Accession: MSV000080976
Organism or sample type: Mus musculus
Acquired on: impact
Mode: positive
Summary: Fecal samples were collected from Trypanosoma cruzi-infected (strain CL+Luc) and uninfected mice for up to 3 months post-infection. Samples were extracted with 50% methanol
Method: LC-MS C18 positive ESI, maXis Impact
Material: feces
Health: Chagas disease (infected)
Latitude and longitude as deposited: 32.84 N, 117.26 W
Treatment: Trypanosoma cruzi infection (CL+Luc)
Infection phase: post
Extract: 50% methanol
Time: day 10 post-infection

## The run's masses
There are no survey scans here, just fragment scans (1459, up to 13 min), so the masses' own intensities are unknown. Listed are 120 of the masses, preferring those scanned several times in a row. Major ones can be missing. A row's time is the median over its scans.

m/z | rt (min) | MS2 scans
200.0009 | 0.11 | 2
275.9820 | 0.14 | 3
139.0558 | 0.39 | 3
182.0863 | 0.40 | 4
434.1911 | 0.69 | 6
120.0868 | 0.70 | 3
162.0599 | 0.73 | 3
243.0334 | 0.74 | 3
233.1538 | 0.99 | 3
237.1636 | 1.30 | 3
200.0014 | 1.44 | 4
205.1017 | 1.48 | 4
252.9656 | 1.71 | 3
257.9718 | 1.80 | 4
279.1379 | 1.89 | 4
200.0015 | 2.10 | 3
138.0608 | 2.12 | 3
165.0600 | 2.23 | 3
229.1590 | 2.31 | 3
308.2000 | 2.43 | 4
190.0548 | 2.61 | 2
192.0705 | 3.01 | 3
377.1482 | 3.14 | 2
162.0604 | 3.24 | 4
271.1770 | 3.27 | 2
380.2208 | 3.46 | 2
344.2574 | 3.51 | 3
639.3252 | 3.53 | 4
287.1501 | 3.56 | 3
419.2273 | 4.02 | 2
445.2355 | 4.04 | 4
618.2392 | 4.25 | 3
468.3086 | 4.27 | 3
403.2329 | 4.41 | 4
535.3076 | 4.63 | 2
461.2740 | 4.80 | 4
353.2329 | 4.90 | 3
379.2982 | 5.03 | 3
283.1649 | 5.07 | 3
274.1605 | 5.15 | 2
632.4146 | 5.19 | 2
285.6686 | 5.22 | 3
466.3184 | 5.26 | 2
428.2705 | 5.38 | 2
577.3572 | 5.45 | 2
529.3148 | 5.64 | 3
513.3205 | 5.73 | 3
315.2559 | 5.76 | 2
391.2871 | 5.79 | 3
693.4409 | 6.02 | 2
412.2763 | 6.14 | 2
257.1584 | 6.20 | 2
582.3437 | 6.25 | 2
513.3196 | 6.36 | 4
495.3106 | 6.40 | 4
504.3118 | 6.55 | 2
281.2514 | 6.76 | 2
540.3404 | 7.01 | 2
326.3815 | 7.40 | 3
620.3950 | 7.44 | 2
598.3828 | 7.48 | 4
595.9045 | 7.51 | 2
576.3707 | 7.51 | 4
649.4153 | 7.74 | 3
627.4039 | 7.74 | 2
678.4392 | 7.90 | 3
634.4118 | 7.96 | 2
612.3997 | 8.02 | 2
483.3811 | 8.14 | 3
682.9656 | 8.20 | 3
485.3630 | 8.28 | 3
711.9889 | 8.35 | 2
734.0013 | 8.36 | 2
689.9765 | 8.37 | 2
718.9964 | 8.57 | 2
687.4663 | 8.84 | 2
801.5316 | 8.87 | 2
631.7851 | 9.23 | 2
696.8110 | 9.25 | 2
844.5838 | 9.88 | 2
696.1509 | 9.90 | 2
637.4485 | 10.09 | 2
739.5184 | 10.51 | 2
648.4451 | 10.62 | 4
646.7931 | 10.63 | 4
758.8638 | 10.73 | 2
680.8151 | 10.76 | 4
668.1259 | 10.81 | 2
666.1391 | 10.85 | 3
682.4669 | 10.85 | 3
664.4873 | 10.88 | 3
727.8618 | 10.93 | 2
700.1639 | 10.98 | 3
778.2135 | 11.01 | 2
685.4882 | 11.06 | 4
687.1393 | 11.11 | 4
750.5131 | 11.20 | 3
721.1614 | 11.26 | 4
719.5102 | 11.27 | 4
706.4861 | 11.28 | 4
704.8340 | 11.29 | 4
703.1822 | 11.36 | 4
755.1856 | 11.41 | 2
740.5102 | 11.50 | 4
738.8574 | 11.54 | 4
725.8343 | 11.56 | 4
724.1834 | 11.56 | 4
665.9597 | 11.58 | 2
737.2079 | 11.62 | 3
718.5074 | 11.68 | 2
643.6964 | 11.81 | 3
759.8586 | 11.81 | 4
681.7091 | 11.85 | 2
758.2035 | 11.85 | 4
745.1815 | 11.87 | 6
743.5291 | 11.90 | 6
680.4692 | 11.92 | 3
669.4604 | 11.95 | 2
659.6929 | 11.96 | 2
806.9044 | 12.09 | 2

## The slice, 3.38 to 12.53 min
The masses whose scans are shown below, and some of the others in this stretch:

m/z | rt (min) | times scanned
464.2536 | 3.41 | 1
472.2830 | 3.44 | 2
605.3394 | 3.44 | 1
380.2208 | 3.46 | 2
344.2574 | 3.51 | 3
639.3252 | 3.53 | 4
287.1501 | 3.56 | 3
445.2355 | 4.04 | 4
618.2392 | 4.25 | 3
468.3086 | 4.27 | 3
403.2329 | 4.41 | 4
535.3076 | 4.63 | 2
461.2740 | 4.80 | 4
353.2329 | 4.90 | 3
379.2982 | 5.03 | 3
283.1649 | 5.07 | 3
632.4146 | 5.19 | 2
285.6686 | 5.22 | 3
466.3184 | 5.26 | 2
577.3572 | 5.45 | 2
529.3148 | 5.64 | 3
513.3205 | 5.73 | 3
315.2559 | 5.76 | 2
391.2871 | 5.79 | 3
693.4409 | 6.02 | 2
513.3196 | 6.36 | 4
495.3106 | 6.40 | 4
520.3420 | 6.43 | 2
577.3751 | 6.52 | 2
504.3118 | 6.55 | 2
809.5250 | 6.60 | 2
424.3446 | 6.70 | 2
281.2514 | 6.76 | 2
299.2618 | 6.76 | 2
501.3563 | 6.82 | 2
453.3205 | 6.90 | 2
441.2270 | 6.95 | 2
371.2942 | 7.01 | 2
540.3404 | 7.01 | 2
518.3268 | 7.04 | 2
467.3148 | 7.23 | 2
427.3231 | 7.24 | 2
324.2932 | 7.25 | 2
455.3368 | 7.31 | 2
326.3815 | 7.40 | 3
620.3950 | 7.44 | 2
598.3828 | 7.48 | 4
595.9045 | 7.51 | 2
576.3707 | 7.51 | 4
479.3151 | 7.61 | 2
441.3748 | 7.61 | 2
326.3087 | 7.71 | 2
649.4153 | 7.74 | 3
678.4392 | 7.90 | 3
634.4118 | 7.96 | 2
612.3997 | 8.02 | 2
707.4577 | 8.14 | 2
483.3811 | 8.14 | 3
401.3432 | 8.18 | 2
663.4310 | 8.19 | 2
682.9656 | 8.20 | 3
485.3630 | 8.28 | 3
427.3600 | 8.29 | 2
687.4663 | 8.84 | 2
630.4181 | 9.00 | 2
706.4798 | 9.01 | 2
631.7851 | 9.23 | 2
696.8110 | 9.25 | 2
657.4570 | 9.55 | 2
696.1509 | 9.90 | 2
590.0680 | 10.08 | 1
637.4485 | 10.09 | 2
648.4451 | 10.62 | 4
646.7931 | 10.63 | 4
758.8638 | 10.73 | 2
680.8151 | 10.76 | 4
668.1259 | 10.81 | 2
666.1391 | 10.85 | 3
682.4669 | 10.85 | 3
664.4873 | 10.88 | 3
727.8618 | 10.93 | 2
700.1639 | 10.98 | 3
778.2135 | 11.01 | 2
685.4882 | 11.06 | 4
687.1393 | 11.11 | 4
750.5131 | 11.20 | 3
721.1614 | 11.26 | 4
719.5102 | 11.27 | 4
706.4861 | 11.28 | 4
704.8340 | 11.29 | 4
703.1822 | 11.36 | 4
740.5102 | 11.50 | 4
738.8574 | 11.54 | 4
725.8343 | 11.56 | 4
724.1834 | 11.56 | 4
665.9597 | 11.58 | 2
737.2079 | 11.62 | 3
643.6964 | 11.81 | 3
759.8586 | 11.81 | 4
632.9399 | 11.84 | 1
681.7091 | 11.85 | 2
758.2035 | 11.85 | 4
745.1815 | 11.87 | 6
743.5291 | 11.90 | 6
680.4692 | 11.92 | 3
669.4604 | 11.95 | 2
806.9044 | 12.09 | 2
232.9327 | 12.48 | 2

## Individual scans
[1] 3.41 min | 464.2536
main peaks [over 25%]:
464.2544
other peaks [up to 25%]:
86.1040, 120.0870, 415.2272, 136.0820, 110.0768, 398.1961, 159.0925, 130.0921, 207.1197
Tentative composition C25H35N3NaO4+. Another ion of the same compound would help confirm this.

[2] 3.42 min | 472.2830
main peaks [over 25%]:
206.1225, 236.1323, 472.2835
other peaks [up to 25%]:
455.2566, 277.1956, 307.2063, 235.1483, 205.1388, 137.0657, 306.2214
Tentative composition C26H38N3O5+. Estimated probability 0.64.
Structure candidates for C26H37N3O5 [M+H]+, most likely first: COc1cc(CCC(=O)NCCCN(CCCCN)C(=O)CCc2ccc(O)cc2)ccc1O (in silico), p=0.07 | COc1cc(CCC(=O)NCCCCNCCCNC(=O)CCc2ccc(O)cc2)ccc1O (in silico), p=0.03 | none of these, p=0.90
Fragment ions: 472.2835: precursor | 455.2566: C26H35N2O5+ | 277.1956: C21H25+ | 235.1483: C18H19+

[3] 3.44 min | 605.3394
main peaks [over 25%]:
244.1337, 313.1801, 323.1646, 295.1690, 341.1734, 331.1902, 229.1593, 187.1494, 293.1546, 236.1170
C27H49N4O11+; most likely C27H48N4O11 as [M+H]+. No structure assigned. A better scan would help confirm this. Estimated probability 0.77.
Fragment ions: 341.1734: C16H25N2O6+ | 293.1546: C20H21O2+ | 244.1337: C15H18NO2+ | 229.1593: C16H21O+ | 187.1494: C14H19+

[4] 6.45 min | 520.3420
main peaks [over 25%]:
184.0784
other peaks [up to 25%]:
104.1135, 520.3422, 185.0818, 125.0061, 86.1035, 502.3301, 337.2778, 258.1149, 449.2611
C26H51NO7P+; most likely C26H50NO7P as [M+H]+. No structure assigned. Estimated probability 0.93.
Fragment ions: 520.3422: precursor | 184.0784: C12H10NO+

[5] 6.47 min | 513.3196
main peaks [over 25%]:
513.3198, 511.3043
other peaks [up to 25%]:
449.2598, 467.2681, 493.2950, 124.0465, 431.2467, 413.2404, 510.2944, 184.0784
Ranked ion formulas (unconfirmed): C26H45N2O8+ 0.26.

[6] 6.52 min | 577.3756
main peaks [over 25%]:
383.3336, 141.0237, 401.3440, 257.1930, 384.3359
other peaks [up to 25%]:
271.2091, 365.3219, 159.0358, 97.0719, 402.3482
C33H53O8+; most likely C33H52O8 as [M+H]+. No structure assigned. Estimated probability 0.86. Class: Steroids and steroid derivatives.
Fragment ions: 401.3440: C27H45O2+ | 383.3336: C27H43O+ | 365.3219: C27H41+ | 271.2091: C19H27O+ | 257.1930: C18H25O+

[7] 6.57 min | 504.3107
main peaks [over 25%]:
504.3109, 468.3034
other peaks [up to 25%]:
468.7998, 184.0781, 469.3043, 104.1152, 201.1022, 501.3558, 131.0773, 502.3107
Tentative composition C25H47NO7P+. Possibly formed in the source.

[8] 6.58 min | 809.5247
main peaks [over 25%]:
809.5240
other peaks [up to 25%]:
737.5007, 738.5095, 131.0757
Tentative composition C39H78NaO15+. Another ion of the same compound would help confirm this. Estimated probability 0.74.
Fragment ions: 809.5240: precursor | 737.5007: C36H74NaO13+

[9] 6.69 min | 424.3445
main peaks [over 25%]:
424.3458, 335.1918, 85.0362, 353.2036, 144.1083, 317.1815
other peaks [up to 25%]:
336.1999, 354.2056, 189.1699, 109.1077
Tentative composition C25H46NO4+. Much of the strong signal is not assigned to this ion.

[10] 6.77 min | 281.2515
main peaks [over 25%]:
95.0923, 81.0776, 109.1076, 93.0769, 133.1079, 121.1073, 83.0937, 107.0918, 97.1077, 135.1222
Composition C18H33O2+; not identified further. Much of the strong signal is not assigned to this ion.

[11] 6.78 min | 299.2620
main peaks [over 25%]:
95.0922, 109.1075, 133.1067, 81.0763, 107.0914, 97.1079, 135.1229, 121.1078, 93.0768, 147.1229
Composition C18H35O3+; not identified further. Another ion of the same compound would help confirm this. Much of the strong signal is not assigned to this ion.

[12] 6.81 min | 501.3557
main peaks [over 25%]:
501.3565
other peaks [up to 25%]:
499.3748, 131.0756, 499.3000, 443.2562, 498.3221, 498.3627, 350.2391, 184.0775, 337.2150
Tentative composition C29H50NaO5+. Another ion of the same compound would help confirm this.

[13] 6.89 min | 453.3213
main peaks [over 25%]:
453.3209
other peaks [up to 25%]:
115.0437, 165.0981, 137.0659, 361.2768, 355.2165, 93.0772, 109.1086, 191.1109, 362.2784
Tentative composition C24H46NaO6+. A better scan would help confirm this.

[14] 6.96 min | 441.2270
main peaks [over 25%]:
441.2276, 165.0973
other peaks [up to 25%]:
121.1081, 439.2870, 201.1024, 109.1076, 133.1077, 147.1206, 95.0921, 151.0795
Composition C24H34NaO6+; not identified further. A better scan would help confirm this. Much of the strong signal is not assigned to this ion.

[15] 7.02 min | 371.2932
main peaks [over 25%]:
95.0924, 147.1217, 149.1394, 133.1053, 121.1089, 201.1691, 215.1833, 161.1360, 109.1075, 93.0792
Tentative composition C25H39O2+. A better scan would help confirm this.

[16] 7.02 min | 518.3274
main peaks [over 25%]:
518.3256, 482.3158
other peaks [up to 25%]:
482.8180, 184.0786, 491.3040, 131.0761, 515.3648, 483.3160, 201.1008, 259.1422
Tentative composition C26H49NO7P+. A better scan would help confirm this.

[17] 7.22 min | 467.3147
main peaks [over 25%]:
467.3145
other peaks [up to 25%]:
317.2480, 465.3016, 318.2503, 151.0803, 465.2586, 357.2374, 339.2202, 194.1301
Tentative composition C28H44NaO4+. A better scan would help confirm this. Estimated probability 0.79.

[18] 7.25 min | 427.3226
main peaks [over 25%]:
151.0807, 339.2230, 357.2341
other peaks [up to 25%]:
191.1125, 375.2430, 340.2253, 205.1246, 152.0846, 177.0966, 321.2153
C28H43O3+; most likely C28H42O3 as [M+H]+. No structure assigned. Much of the strong signal is not assigned to this ion.

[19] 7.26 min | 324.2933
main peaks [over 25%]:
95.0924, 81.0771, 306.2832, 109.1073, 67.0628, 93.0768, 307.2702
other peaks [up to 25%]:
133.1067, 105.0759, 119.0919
Composition C20H38NO2+; not identified further. A better scan would help confirm this. Much of the strong signal is not assigned to this ion.

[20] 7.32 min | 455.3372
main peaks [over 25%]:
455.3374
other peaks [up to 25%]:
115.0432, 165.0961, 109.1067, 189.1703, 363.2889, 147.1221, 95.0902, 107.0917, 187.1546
Tentative composition C24H48NaO6+. A better scan would help confirm this.

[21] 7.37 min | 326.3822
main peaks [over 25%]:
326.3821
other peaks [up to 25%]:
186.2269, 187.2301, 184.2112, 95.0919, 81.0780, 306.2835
Tentative composition C22H48N+. A better scan would help confirm this.

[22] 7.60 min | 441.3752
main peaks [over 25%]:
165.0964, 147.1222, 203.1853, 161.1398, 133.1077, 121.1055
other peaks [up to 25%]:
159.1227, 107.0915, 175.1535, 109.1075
Tentative composition C30H49O2+. Much of the strong signal is not assigned to this ion.

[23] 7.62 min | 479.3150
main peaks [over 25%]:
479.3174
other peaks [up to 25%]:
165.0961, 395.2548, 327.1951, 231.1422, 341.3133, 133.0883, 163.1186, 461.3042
C29H44NaO4+; most likely C29H44O4 as [M+Na]+. No structure assigned.

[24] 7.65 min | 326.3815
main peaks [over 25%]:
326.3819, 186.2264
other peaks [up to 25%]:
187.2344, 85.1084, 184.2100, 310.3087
Tentative composition C22H48N+.

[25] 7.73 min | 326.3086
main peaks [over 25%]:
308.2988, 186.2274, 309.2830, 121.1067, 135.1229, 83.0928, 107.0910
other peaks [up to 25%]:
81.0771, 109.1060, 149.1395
C20H40NO2+; most likely C20H39NO2 as [M+H]+. No structure assigned.

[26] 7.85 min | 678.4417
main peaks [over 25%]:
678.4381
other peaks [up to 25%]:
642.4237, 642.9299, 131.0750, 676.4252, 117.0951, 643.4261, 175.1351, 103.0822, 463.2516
Neutral losses: 2 H2O to 642.4237.

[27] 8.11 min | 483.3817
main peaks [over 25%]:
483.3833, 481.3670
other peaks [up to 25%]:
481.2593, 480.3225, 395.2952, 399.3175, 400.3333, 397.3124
Tentative composition C30H52NaO3+. A better scan would help confirm this.

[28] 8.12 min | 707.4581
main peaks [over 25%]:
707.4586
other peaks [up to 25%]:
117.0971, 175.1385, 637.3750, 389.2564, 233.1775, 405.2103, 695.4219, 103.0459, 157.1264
Tentative composition C34H68NaO13+. A better scan would help confirm this.

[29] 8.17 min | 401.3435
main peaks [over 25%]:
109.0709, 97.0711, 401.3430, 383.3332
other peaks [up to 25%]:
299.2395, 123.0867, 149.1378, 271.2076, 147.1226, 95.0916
C27H45O2+; most likely C27H44O2 as [M+H]+. No structure assigned. Much of the strong signal is not assigned to this ion.

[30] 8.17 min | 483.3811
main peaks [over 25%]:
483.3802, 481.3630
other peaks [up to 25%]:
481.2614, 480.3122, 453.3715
Tentative composition C30H52NaO3+. A better scan would help confirm this.

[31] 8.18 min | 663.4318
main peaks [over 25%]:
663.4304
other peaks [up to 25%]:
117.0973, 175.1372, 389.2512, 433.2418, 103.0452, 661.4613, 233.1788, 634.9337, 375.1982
Unassigned.

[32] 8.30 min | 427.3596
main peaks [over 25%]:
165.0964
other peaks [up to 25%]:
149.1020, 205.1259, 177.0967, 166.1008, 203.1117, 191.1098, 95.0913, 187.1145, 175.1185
Composition C29H47O2+; not identified further. A better scan would help confirm this. Much of the strong signal is not assigned to this ion.

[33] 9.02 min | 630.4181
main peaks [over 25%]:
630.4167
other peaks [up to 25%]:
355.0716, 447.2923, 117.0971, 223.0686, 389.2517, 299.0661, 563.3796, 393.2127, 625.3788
Likely siloxane background ion. A better scan would help confirm this. Estimated probability 0.93.

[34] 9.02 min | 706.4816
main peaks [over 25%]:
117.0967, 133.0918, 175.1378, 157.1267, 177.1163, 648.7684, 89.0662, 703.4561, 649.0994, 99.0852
Not annotated.

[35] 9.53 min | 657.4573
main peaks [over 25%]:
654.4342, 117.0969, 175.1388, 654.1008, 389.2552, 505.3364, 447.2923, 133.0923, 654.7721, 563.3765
Tentative composition C34H66NaO10+. This spectrum alone may not be enough to confirm it. Much of the strong signal is not assigned to this ion.

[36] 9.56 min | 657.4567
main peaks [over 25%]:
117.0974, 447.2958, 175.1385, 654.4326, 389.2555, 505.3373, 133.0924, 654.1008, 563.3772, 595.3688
Tentative composition C34H66NaO10+. This spectrum alone may not be enough to confirm it. Much of the strong signal is not assigned to this ion.

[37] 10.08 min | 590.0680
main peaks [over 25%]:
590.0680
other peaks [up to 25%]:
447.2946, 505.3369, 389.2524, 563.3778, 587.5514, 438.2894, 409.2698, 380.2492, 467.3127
Likely inorganic or metal-containing ion. A better scan would help confirm this. Estimated probability 0.78.

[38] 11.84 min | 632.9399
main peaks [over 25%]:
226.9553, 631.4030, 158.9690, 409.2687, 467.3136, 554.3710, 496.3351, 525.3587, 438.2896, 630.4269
Likely inorganic or metal-containing ion. A better scan would help confirm this. Estimated probability 0.70.

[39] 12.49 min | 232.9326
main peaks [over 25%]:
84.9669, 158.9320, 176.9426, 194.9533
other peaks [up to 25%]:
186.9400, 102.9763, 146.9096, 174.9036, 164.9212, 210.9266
Likely inorganic or metal-containing ion. Estimated probability 0.80.

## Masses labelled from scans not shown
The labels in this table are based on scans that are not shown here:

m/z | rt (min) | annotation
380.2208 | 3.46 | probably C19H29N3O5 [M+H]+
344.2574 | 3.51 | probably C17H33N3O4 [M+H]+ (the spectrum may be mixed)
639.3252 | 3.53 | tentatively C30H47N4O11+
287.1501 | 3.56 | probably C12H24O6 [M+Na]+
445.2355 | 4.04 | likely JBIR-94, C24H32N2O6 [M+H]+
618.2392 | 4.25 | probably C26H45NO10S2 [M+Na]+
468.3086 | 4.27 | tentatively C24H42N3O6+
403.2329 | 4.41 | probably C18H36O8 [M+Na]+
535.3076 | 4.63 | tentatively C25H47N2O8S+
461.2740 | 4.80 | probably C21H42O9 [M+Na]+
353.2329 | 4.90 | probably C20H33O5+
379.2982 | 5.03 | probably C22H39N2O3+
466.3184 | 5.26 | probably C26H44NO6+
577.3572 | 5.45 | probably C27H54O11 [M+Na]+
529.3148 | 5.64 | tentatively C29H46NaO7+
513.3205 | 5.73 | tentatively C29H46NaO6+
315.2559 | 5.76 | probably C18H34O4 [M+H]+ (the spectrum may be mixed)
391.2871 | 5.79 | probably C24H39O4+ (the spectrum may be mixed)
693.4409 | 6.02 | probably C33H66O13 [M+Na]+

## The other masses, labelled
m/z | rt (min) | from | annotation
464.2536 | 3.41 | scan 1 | tentatively C25H35N3NaO4+
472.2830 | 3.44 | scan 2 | tentatively C26H38N3O5+
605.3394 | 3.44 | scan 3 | probably C27H48N4O11 [M+H]+
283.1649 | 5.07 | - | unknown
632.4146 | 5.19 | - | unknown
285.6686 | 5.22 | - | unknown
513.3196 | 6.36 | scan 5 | unknown
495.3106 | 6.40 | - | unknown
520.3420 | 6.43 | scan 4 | probably C26H50NO7P [M+H]+
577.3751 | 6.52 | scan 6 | probably C33H52O8 [M+H]+
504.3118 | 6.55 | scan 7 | tentatively C25H47NO7P+
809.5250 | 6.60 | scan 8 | tentatively C39H78NaO15+
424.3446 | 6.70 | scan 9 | tentatively C25H46NO4+ (the spectrum may be mixed)
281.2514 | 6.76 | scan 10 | probably C18H33O2+ (the spectrum may be mixed)
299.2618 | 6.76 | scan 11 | probably C18H35O3+ (the spectrum may be mixed)
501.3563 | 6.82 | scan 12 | tentatively C29H50NaO5+
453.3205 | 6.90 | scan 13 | tentatively C24H46NaO6+
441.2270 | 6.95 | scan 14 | probably C24H34NaO6+ (the spectrum may be mixed)
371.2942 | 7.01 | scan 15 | tentatively C25H39O2+
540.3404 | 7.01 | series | likely a PEG-type polymer or detergent, one of a series with steps of C2H4O
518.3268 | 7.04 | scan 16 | tentatively C26H49NO7P+, in a PEG-type series, so probably a contaminant
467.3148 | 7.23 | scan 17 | tentatively C28H44NaO4+
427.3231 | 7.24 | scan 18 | probably C28H42O3 [M+H]+ (the spectrum may be mixed)
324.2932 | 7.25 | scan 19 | probably C20H38NO2+ (the spectrum may be mixed)
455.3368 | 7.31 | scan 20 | tentatively C24H48NaO6+
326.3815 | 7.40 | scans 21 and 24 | tentatively C22H48N+
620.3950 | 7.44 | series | likely a PEG-type polymer or detergent, one of a series with steps of C2H4O
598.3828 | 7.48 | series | likely a PEG-type polymer or detergent, one of a series with steps of C2H4O
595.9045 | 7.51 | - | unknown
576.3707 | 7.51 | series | likely a PEG-type polymer or detergent, one of a series with steps of C2H4O
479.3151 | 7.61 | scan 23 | probably C29H44O4 [M+Na]+
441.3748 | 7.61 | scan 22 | tentatively C30H49O2+ (the spectrum may be mixed)
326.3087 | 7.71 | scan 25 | probably C20H39NO2 [M+H]+
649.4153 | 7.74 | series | likely a PEG-type polymer or detergent, one of a series with steps of C2H4O
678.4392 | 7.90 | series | likely a PEG-type polymer or detergent, one of a series with steps of C2H4O
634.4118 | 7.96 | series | likely a PEG-type polymer or detergent, one of a series with steps of C2H4O
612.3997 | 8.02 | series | likely a PEG-type polymer or detergent, one of a series with steps of C2H4O
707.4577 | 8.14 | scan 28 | tentatively C34H68NaO13+, in a PEG-type series, so probably a contaminant
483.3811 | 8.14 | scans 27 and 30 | tentatively C30H52NaO3+
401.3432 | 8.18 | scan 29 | probably C27H44O2 [M+H]+ (the spectrum may be mixed)
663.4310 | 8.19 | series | likely a PEG-type polymer or detergent, one of a series with steps of C2H4O
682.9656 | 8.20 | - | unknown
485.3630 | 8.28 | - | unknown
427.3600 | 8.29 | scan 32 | probably C29H47O2+ (the spectrum may be mixed)
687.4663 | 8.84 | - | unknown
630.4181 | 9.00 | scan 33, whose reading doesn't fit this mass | unknown
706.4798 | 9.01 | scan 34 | unknown
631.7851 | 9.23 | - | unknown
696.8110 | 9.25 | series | likely a PEG-type polymer or detergent, one of a series with steps of C2H4O
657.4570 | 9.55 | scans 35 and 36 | tentatively C34H66NaO10+ (the spectrum may be mixed), in a PEG-type series, so probably a contaminant
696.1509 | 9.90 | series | likely a PEG-type polymer or detergent, one of a series with steps of C2H4O
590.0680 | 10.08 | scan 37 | probably an inorganic or metal-containing ion
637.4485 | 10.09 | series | likely a PEG-type polymer or detergent, one of a series with steps of C2H4O
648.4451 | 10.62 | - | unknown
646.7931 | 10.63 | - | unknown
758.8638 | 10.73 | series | likely a PEG-type polymer or detergent, one of a series with steps of C2H4O
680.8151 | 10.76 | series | likely a PEG-type polymer or detergent, one of a series with steps of C2H4O
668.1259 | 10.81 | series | likely a PEG-type polymer or detergent, one of a series with steps of C2H4O
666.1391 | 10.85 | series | likely a PEG-type polymer or detergent, one of a series with steps of C2H4O
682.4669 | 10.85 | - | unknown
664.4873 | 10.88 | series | likely a PEG-type polymer or detergent, one of a series with steps of C2H4O
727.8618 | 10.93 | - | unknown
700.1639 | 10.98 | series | likely a PEG-type polymer or detergent, one of a series with steps of C2H4O
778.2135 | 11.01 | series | likely a PEG-type polymer or detergent, one of a series with steps of C2H4O
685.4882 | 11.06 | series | likely a PEG-type polymer or detergent, one of a series with steps of C2H4O
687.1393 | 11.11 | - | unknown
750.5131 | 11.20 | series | likely a PEG-type polymer or detergent, one of a series with steps of C2H4O
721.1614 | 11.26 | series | likely a PEG-type polymer or detergent, one of a series with steps of C2H4O
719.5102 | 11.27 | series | likely a PEG-type polymer or detergent, one of a series with steps of C2H4O
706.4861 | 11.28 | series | likely a PEG-type polymer or detergent, one of a series with steps of C2H4O
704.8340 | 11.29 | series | likely a PEG-type polymer or detergent, one of a series with steps of C2H4O
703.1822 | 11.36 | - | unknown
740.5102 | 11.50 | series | likely a PEG-type polymer or detergent, one of a series with steps of C2H4O
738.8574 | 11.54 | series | likely a PEG-type polymer or detergent, one of a series with steps of C2H4O
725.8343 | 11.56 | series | likely a PEG-type polymer or detergent, one of a series with steps of C2H4O
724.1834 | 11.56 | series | likely a PEG-type polymer or detergent, one of a series with steps of C2H4O
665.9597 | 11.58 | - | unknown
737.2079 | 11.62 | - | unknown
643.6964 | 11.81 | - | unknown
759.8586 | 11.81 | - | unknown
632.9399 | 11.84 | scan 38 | probably an inorganic or metal-containing ion
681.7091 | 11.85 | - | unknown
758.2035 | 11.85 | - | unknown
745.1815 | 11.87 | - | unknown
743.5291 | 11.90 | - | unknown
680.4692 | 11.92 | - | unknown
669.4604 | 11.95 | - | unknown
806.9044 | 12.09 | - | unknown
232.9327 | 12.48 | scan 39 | probably an inorganic or metal-containing ion